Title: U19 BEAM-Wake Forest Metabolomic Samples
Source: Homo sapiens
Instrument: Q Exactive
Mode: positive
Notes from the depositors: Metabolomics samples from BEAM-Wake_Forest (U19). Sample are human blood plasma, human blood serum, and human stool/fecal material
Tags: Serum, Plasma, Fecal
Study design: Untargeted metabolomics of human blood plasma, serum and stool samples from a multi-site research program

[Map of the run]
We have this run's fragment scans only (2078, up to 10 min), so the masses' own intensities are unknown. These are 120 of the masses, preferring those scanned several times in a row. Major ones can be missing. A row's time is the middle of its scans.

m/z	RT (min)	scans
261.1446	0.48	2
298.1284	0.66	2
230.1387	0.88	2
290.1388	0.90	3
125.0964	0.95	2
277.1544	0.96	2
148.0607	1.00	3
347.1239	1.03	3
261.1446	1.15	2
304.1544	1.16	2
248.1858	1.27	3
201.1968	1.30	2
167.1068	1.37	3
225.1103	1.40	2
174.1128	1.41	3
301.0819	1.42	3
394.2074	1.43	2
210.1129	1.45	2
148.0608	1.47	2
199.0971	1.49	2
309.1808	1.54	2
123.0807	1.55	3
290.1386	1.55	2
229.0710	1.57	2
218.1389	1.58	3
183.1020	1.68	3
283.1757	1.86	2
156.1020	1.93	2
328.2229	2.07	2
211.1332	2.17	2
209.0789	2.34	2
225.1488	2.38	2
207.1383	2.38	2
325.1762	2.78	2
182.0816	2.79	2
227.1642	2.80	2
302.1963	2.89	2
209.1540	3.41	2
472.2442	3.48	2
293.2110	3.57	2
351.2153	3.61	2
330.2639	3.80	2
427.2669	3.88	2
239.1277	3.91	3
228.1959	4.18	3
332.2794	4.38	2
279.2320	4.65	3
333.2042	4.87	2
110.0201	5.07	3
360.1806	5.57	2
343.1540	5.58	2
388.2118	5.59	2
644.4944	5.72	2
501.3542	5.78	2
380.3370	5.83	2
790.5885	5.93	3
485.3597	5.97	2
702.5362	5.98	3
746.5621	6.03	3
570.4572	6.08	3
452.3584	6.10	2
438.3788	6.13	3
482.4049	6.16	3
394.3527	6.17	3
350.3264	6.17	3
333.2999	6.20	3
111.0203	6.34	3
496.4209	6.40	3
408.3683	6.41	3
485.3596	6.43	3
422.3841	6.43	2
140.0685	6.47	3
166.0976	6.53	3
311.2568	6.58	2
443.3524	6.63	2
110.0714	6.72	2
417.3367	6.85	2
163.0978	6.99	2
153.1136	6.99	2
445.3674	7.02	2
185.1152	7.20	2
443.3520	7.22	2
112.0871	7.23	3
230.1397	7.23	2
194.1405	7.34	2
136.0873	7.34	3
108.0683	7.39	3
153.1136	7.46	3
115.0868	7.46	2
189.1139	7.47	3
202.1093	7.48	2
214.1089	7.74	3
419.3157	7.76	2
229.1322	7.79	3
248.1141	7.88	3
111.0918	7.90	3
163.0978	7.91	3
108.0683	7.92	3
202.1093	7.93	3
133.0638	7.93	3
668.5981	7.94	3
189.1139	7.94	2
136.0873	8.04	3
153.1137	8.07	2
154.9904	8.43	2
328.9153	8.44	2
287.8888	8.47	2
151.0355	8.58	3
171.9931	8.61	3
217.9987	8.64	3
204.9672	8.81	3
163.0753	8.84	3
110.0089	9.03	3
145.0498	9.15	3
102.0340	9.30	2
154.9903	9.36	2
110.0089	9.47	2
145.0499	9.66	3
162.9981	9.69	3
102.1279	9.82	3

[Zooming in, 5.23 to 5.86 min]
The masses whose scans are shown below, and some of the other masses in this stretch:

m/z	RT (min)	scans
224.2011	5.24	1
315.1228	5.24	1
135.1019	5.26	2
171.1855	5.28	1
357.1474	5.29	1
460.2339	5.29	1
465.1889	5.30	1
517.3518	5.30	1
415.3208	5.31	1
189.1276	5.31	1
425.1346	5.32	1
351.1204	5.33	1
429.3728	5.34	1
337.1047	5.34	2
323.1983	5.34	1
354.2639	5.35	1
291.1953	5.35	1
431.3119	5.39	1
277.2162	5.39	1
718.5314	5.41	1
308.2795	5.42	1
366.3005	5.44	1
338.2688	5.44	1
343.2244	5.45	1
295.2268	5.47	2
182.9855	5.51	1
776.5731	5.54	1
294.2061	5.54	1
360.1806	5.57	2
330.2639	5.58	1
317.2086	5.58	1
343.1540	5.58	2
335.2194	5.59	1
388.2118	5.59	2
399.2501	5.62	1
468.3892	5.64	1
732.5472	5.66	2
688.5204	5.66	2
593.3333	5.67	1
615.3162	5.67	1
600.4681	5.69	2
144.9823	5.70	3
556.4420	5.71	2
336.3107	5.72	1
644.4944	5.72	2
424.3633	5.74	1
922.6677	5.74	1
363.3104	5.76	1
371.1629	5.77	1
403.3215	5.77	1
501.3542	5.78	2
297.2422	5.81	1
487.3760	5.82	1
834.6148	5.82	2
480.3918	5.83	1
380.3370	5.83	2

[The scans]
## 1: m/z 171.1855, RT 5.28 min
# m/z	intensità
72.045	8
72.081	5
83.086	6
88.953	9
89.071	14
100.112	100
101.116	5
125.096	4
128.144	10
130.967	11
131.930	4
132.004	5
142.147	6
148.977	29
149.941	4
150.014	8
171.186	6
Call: Likely formula C10H22N2 ([M+H]+, ion C10H23N2+). This scan alone may not settle the call. (p = 0.83).
Ranked candidates for C10H22N2 [M+H]+: 0.16 N,N,N',N'-tetraethylethene-1,2-diamine, CCN(C=CN(CC)CC)CC; 0.84 something else
Peaks: m/z 72.081 C4H10N+ (C6H13N lost); m/z 83.086 C6H11+ (C4H12N2 lost); m/z 100.112 C6H14N+ (C4H9N lost); m/z 128.144 C8H18N+ (C2H5N lost); m/z 171.186 precursor

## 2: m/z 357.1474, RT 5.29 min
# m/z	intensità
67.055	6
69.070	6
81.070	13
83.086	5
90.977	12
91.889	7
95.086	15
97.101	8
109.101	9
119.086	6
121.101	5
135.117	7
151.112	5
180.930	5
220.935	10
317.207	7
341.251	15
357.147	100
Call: Low-mass fragments fit 151.112 C10H15O+, 135.117 C10H15+, 121.101 C9H13+, 119.086 C9H11+, 109.101 C8H13+, 97.101 C7H13+, 95.086 C7H11+, 83.086 C6H11+, 81.070 C6H9+, 69.070 C5H9+, 67.055 C5H7+.

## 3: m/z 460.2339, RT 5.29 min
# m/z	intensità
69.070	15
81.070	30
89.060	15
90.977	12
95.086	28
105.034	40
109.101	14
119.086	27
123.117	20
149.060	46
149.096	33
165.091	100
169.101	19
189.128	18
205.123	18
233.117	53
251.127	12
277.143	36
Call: Likely formula C25H30O7 ([M+NH4]+, ion C25H34NO7+). (p = 0.88).
Peaks: m/z 69.070 C5H9+; m/z 81.070 C6H9+; m/z 95.086 C7H11+; m/z 105.034 C7H5O+; m/z 109.101 C8H13+; m/z 119.086 C9H11+; m/z 123.117 C9H15+; m/z 149.060 C9H9O2+; m/z 149.096 C10H13O+; m/z 165.091 C10H13O2+; m/z 169.101 C13H13+; m/z 189.128 C13H17O+; m/z 205.123 C13H17O2+; m/z 233.117 C14H17O3+; m/z 251.127 C14H19O4+; m/z 277.143 C16H21O4+

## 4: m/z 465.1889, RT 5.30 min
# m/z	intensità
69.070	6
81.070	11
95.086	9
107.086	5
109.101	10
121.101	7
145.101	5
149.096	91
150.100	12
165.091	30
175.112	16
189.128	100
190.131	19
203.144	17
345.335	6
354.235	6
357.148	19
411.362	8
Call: Comes out with scan 3, and together they fit one molecule, C25H30O7, as [M+NH4]+ there and [M+Na]+ here. That would make the ion C25H30NaO7+.
Peaks: m/z 69.070 C5H9+; m/z 81.070 C6H9+; m/z 95.086 C7H11+; m/z 107.086 C8H11+; m/z 109.101 C8H13+; m/z 121.101 C9H13+; m/z 145.101 C11H13+; m/z 149.096 C10H13O+; m/z 165.091 C10H13O2+; m/z 175.112 C12H15O+; m/z 189.128 C13H17O+; m/z 203.144 C14H19O+

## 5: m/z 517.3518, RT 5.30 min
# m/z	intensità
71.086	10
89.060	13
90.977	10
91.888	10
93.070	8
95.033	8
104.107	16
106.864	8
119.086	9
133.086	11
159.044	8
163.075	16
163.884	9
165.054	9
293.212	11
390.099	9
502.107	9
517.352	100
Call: Tentative composition C31H49O6+. This scan alone may not settle the call. (p = 0.81).
Peaks: m/z 71.086 C5H11+; m/z 93.070 C7H9+; m/z 95.033 C2H7O4+; m/z 119.086 C9H11+; m/z 159.044 C10H7O2+; m/z 163.075 C10H11O2+; m/z 165.054 C9H9O3+; m/z 293.212 C18H29O3+; m/z 517.352 precursor

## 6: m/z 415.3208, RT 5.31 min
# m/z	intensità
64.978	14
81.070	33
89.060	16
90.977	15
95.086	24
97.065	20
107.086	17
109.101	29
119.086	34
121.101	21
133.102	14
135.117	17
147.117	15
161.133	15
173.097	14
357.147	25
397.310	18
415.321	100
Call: The ion is C27H43O3+. (p = 0.99).
Peaks: m/z 81.070 C6H9+; m/z 95.086 C7H11+; m/z 97.065 C6H9O+; m/z 107.086 C8H11+; m/z 109.101 C8H13+; m/z 119.086 C9H11+; m/z 121.101 C9H13+; m/z 133.102 C10H13+; m/z 135.117 C10H15+; m/z 147.117 C11H15+; m/z 161.133 C12H17+; m/z 173.097 C12H13O+; m/z 397.310 C27H41O2+ (H2O lost); m/z 415.321 precursor

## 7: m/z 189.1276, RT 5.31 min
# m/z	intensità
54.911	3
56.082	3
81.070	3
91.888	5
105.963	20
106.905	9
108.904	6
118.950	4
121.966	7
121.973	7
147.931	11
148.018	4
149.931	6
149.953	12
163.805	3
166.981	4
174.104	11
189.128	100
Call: Tentative composition C13H17O+. May be an in-source fragment.

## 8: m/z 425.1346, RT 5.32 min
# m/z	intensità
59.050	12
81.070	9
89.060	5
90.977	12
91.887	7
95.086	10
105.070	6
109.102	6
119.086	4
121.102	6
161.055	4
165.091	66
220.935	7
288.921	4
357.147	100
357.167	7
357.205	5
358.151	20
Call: Low-mass fragments fit 121.102 C9H13+, 109.102 C8H13+, 105.070 C8H9+, 95.086 C7H11+, 81.070 C6H9+, 59.050 C3H7O+.

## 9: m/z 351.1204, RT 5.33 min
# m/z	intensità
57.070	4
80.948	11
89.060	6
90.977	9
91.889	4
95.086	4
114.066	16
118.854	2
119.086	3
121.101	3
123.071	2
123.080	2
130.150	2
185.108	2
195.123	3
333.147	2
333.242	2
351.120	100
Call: The ion is C19H20NaO5+. Another ion of the same compound would help confirm this.

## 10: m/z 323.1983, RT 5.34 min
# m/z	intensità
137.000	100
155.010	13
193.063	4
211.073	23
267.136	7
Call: [M+H]+ of C15H31O5P, probably butyl 3-dibutoxyphosphorylpropanoate, CCCCOC(=O)CCP(=O)(OCCCC)OCCCC. (p = 0.73).
Ranked candidates for C15H31O5P [M+H]+: 0.73 butyl 3-dibutoxyphosphorylpropanoate, CCCCOC(=O)CCP(=O)(OCCCC)OCCCC; 0.27 something else
Peaks: m/z 137.000 C3H6O4P+; m/z 155.010 C3H8O5P+; m/z 193.063 C7H14O4P+; m/z 211.073 C7H16O5P+; m/z 267.136 C11H24O5P+ (C4H8 lost)

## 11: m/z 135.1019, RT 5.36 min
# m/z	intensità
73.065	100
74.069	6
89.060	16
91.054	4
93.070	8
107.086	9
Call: [M+H]+ of C6H14O3, probably 2-(2-Ethoxyethoxy)ethanol, CCOCCOCCO. (p = 0.78). Class: Organooxygen compounds. This scan alone may not settle the call.
Ranked candidates for C6H14O3 [M+H]+: 0.78 2-(2-Ethoxyethoxy)ethanol, CCOCCOCCO; 0.22 something else
Peaks: m/z 73.065 C4H9O+ (C2H6O2 lost); m/z 89.060 C4H9O2+ (C2H6O lost)

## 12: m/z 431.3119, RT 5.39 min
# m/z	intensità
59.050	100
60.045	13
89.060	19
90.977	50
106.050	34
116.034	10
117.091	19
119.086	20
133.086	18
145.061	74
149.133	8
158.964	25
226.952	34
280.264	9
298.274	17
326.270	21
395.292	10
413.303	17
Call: Likely formula C22H42N2O6 ([M+H]+, ion C22H43N2O6+). (p = 0.92). Class: Carboxylic acids and derivatives. This scan alone may not settle the call.
Ranked candidates for C22H42N2O6 [M+H]+: 0.25 N-3-hydroxy-13-methyl-hexadecanoyl glycyl-serine, CC(C)CCCCCCCCCCCC(O)CC(=O)NCC(=O)NC(CO)C(=O)O; 0.75 something else
Peaks: m/z 59.050 C3H7O+; m/z 60.045 C2H6NO+; m/z 106.050 C3H8NO3+; m/z 116.034 C4H6NO3+; m/z 117.091 C6H13O2+; m/z 119.086 C9H11+; m/z 145.061 C5H9N2O3+; m/z 149.133 C11H17+; m/z 280.264 C18H34NO+; m/z 298.274 C18H36NO2+; m/z 326.270 C19H36NO3+; m/z 395.292 C22H39N2O4+ (2 H2O lost); m/z 413.303 C22H41N2O5+ (H2O lost)

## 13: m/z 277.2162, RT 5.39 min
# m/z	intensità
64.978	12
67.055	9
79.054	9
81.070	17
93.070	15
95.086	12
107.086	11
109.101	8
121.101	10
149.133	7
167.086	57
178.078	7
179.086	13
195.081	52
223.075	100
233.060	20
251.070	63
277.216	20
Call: The ion is C18H29O2+. Much of the strong signal is not assigned to this ion.

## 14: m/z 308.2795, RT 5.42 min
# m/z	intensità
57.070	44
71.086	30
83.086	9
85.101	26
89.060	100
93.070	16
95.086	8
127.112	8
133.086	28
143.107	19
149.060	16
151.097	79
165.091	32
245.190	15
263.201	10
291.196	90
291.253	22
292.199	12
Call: [M+NH4]+ of C16H34O4; a weak lead is 2-[2-(2-decoxyethoxy)ethoxy]ethanol, CCCCCCCCCCOCCOCCOCCO or something close to it. (p = 0.50).
Ranked candidates for C16H34O4 [M+NH4]+: 0.38 2-[2-(2-decoxyethoxy)ethoxy]ethanol, CCCCCCCCCCOCCOCCOCCO; 0.04 2-[2-[2-(7-methylnonoxy)ethoxy]ethoxy]ethanol, CCC(C)CCCCCCOCCOCCOCCO; 0.04 2-[2-[2-(8-methylnonoxy)ethoxy]ethoxy]ethanol, CC(C)CCCCCCCOCCOCCOCCO; 0.54 something else
Peaks: m/z 57.070 C4H9+; m/z 71.086 C5H11+; m/z 83.086 C6H11+; m/z 85.101 C6H13+; m/z 93.070 C7H9+; m/z 95.086 C7H11+; m/z 127.112 C8H15O+; m/z 143.107 C8H15O2+; m/z 151.097 C6H15O4+; m/z 291.253 C16H35O4+ (NH3 lost)

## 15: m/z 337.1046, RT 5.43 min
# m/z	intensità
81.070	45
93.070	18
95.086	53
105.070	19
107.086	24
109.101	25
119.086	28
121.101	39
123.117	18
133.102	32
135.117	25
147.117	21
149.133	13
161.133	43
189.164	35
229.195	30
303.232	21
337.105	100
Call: Likely formula C18H18O5 ([M+Na]+, ion C18H18NaO5+). (p = 0.80).
Peaks: m/z 81.070 C6H9+; m/z 93.070 C7H9+; m/z 95.086 C7H11+; m/z 105.070 C8H9+; m/z 107.086 C8H11+; m/z 109.101 C8H13+; m/z 119.086 C9H11+; m/z 121.101 C9H13+; m/z 133.102 C10H13+; m/z 135.117 C10H15+; m/z 147.117 C11H15+; m/z 337.105 precursor

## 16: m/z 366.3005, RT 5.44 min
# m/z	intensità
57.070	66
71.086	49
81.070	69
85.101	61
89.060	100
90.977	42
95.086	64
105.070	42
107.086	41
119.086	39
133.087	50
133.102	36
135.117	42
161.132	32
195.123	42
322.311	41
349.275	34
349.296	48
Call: The ion is C22H40NO3+. (p = 0.99).
Peaks: m/z 57.070 C4H9+; m/z 71.086 C5H11+; m/z 81.070 C6H9+; m/z 85.101 C6H13+; m/z 95.086 C7H11+; m/z 105.070 C8H9+; m/z 107.086 C8H11+; m/z 119.086 C9H11+; m/z 133.102 C10H13+; m/z 135.117 C10H15+; m/z 161.132 C12H17+; m/z 322.311 C21H40NO+ (CO2 lost); m/z 349.275 C22H37O3+ (NH3 lost)

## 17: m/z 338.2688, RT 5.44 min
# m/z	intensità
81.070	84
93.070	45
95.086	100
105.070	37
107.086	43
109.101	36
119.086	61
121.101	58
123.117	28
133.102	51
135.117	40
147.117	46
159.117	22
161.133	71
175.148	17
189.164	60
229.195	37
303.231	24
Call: The ion is C20H36NO3+. (p = 1.00).
Peaks: m/z 81.070 C6H9+; m/z 93.070 C7H9+; m/z 95.086 C7H11+; m/z 105.070 C8H9+; m/z 107.086 C8H11+; m/z 109.101 C8H13+; m/z 119.086 C9H11+; m/z 121.101 C9H13+; m/z 123.117 C9H15+; m/z 133.102 C10H13+; m/z 135.117 C10H15+; m/z 147.117 C11H15+; m/z 159.117 C12H15+; m/z 161.133 C12H17+; m/z 175.148 C13H19+; m/z 189.164 C14H21+; m/z 229.195 C17H25+; m/z 303.231 C20H31O2+ (H2O + NH3 lost)

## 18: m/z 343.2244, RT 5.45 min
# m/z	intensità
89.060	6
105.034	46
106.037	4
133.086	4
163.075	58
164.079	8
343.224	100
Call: Likely formula C20H32O3 ([M+Na]+, ion C20H32NaO3+). This scan alone may not settle the call. (p = 0.89).
Ranked candidates for C20H32O3 [M+Na]+: 0.13 CC1=C(CCC(C)CC(=O)O)C2(C)CCCC(C)(C)C2CC1=O; 0.05 12,15-Epoxy-13,14-dimethyloctadeca-12,14,16-trienoic acid, CC=Cc1oc(CCCCCCCCCCC(=O)O)c(C)c1C; 0.04 CC1=CC(=O)CC2C1(C)CCC(C)C2(C)CCC(C)CC(=O)O; 0.04 6-Oxocativic acid, CC1=CC(=O)C2C(C)(C)CCCC2(C)C1CCC(C)CC(=O)O; 0.74 something else
Peaks: m/z 105.034 C7H5O+; m/z 163.075 C10H11O2+; m/z 343.224 precursor

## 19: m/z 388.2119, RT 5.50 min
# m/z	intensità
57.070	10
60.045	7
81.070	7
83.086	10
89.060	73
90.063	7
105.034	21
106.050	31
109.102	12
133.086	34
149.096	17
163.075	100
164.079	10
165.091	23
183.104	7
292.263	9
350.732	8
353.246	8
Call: Tentative composition C22H30NO5+. (p = 0.71).
Peaks: m/z 57.070 C4H9+; m/z 81.070 C6H9+; m/z 83.086 C6H11+; m/z 105.034 C7H5O+; m/z 109.102 C8H13+; m/z 149.096 C10H13O+; m/z 163.075 C10H11O2+; m/z 165.091 C10H13O2+

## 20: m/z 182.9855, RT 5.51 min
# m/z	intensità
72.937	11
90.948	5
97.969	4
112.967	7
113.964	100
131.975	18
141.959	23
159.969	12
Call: Reads as inorganic or metal-containing ion. (p = 0.80)

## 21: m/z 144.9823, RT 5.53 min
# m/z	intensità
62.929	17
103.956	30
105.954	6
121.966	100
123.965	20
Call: Reads as inorganic or metal-containing ion. (p = 0.80)

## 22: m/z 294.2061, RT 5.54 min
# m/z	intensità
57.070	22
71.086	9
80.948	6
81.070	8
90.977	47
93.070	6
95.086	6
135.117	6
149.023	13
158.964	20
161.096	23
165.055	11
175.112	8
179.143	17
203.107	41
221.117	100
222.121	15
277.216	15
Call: Likely formula C17H24O3 ([M+NH4]+, ion C17H28NO3+). (p = 0.97).
Peaks: m/z 57.070 C4H9+; m/z 71.086 C5H11+; m/z 81.070 C6H9+; m/z 93.070 C7H9+; m/z 95.086 C7H11+; m/z 135.117 C10H15+; m/z 149.023 C8H5O3+; m/z 161.096 C11H13O+; m/z 165.055 C9H9O3+; m/z 175.112 C12H15O+; m/z 179.143 C12H19O+; m/z 221.117 C13H17O3+ (C4H11N lost)

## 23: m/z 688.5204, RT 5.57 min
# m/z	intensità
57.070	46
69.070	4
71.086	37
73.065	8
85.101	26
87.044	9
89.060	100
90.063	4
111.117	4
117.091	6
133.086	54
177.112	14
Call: [M+NH4]+ of C34H70O12; a weak lead is CCCCCCCCCCCCOCCOCCOCCOCCOCCOCCOCCOCCOCCOCCOCCO or something close to it. (p = 0.57). Class: Organooxygen compounds.
Peaks: m/z 57.070 C4H9+; m/z 69.070 C5H9+; m/z 71.086 C5H11+; m/z 73.065 C4H9O+; m/z 85.101 C6H13+; m/z 87.044 C4H7O2+; m/z 89.060 C4H9O2+; m/z 111.117 C8H15+; m/z 117.091 C6H13O2+; m/z 133.086 C6H13O3+; m/z 177.112 C8H17O4+

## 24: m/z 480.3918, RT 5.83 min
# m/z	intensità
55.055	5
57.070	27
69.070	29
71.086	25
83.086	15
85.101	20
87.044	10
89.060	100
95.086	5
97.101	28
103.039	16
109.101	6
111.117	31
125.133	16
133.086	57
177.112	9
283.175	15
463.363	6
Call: Likely formula C25H50O7 ([M+NH4]+, ion C25H54NO7+). (p = 0.97).
Peaks: m/z 55.055 C4H7+; m/z 57.070 C4H9+; m/z 69.070 C5H9+; m/z 71.086 C5H11+; m/z 83.086 C6H11+; m/z 85.101 C6H13+; m/z 87.044 C4H7O2+; m/z 95.086 C7H11+; m/z 97.101 C7H13+; m/z 103.039 C4H7O3+; m/z 109.101 C8H13+; m/z 111.117 C8H15+; m/z 125.133 C9H17+; m/z 283.175 C12H27O7+; m/z 463.363 C25H51O7+ (NH3 lost)

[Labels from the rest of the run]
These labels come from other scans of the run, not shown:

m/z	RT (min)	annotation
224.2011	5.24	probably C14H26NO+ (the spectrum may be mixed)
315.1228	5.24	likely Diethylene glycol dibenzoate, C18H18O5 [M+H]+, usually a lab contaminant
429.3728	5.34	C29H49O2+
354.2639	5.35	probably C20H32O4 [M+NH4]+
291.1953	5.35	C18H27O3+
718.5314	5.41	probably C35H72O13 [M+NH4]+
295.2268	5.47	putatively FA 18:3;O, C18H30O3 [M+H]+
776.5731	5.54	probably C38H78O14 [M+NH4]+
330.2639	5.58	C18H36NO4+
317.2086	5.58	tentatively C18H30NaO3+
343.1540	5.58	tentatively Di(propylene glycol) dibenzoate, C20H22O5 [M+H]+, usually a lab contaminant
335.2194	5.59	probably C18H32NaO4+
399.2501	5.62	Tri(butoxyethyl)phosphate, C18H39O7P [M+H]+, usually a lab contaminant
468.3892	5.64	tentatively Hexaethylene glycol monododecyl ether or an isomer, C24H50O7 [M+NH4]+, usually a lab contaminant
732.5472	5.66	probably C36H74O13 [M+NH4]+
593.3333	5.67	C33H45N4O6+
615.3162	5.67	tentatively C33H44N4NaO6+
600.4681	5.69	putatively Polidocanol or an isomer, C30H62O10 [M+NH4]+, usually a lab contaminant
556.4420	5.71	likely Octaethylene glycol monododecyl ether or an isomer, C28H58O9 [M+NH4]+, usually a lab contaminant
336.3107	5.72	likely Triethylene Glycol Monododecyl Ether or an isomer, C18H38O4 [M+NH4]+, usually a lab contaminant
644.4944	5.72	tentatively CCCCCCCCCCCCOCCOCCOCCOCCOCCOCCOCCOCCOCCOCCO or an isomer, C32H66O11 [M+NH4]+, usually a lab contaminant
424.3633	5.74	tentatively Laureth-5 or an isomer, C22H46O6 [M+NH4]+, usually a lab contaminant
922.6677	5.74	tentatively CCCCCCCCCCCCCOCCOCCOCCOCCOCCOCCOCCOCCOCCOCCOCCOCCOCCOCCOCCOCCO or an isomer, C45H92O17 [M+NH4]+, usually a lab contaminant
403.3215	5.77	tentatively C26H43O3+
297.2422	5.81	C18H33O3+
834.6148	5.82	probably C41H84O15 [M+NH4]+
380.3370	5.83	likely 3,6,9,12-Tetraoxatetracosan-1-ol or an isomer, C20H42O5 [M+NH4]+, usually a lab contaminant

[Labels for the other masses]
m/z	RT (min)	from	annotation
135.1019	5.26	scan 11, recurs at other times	likely 2-(2-Ethoxyethoxy)ethanol, C6H14O3 [M+H]+, usually a lab contaminant (perhaps background, or a peak's tail)
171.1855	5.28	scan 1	probably C10H22N2 [M+H]+
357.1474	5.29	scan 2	not assigned
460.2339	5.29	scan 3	probably C25H30O7 [M+NH4]+
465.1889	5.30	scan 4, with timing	probably [M+Na]+ of the molecule that gives 460.2339 (C25H30O7)
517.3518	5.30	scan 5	tentatively C31H49O6+
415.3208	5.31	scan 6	C27H43O3+
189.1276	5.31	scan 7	tentatively C13H17O+
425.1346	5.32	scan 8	not assigned
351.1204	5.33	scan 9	probably C19H20NaO5+
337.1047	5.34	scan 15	probably C18H18O5 [M+Na]+
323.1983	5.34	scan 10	likely butyl 3-dibutoxyphosphorylpropanoate, C15H31O5P [M+H]+, usually a lab contaminant
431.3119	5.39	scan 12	probably C22H42N2O6 [M+H]+
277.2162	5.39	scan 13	probably C18H29O2+ (the spectrum may be mixed)
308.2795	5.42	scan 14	tentatively 2-[2-(2-decoxyethoxy)ethoxy]ethanol or an isomer, C16H34O4 [M+NH4]+, usually a lab contaminant
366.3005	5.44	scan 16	C22H40NO3+
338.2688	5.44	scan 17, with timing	probably [M+NH4]+ of the molecule that gives 343.2244 (C20H32O3)
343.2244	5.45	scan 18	probably C20H32O3 [M+Na]+
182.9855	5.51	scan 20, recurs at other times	probably an inorganic or metal-containing ion (perhaps background, or a peak's tail)
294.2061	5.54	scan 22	probably C17H24O3 [M+NH4]+
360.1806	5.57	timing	probably [M+NH4]+ of the molecule that gives 343.1540 (tentatively Di(propylene glycol) dibenzoate), usually a lab contaminant
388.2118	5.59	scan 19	tentatively C22H30NO5+
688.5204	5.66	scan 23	tentatively CCCCCCCCCCCCOCCOCCOCCOCCOCCOCCOCCOCCOCCOCCOCCO or an isomer, C34H70O12 [M+NH4]+, usually a lab contaminant
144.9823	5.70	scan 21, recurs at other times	probably an inorganic or metal-containing ion (perhaps background, or a peak's tail)
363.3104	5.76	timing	probably [M+H]+ of the molecule that gives 380.3370 (likely 3,6,9,12-Tetraoxatetracosan-1-ol or an isomer), usually a lab contaminant
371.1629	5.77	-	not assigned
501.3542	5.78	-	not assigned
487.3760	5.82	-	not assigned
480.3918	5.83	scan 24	probably C25H50O7 [M+NH4]+

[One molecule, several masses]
- At 5.29 min, 2 masses probably come from one molecule, C25H30O7: 460.2339 [M+NH4]+ and 465.1889 [M+Na]+.
- At 5.45 min, 2 masses probably come from one molecule, C20H32O3: 343.2244 [M+Na]+ and 338.2688 [M+NH4]+.
- At 5.58 min, 2 masses probably come from one molecule, tentatively Di(propylene glycol) dibenzoate (C20H22O5), usually a lab contaminant: 343.1540 [M+H]+ and 360.1806 [M+NH4]+.
- At 5.83 min, 2 masses probably come from one molecule, likely 3,6,9,12-Tetraoxatetracosan-1-ol or an isomer (C20H42O5), usually a lab contaminant: 380.3370 [M+NH4]+ and 363.3104 [M+H]+.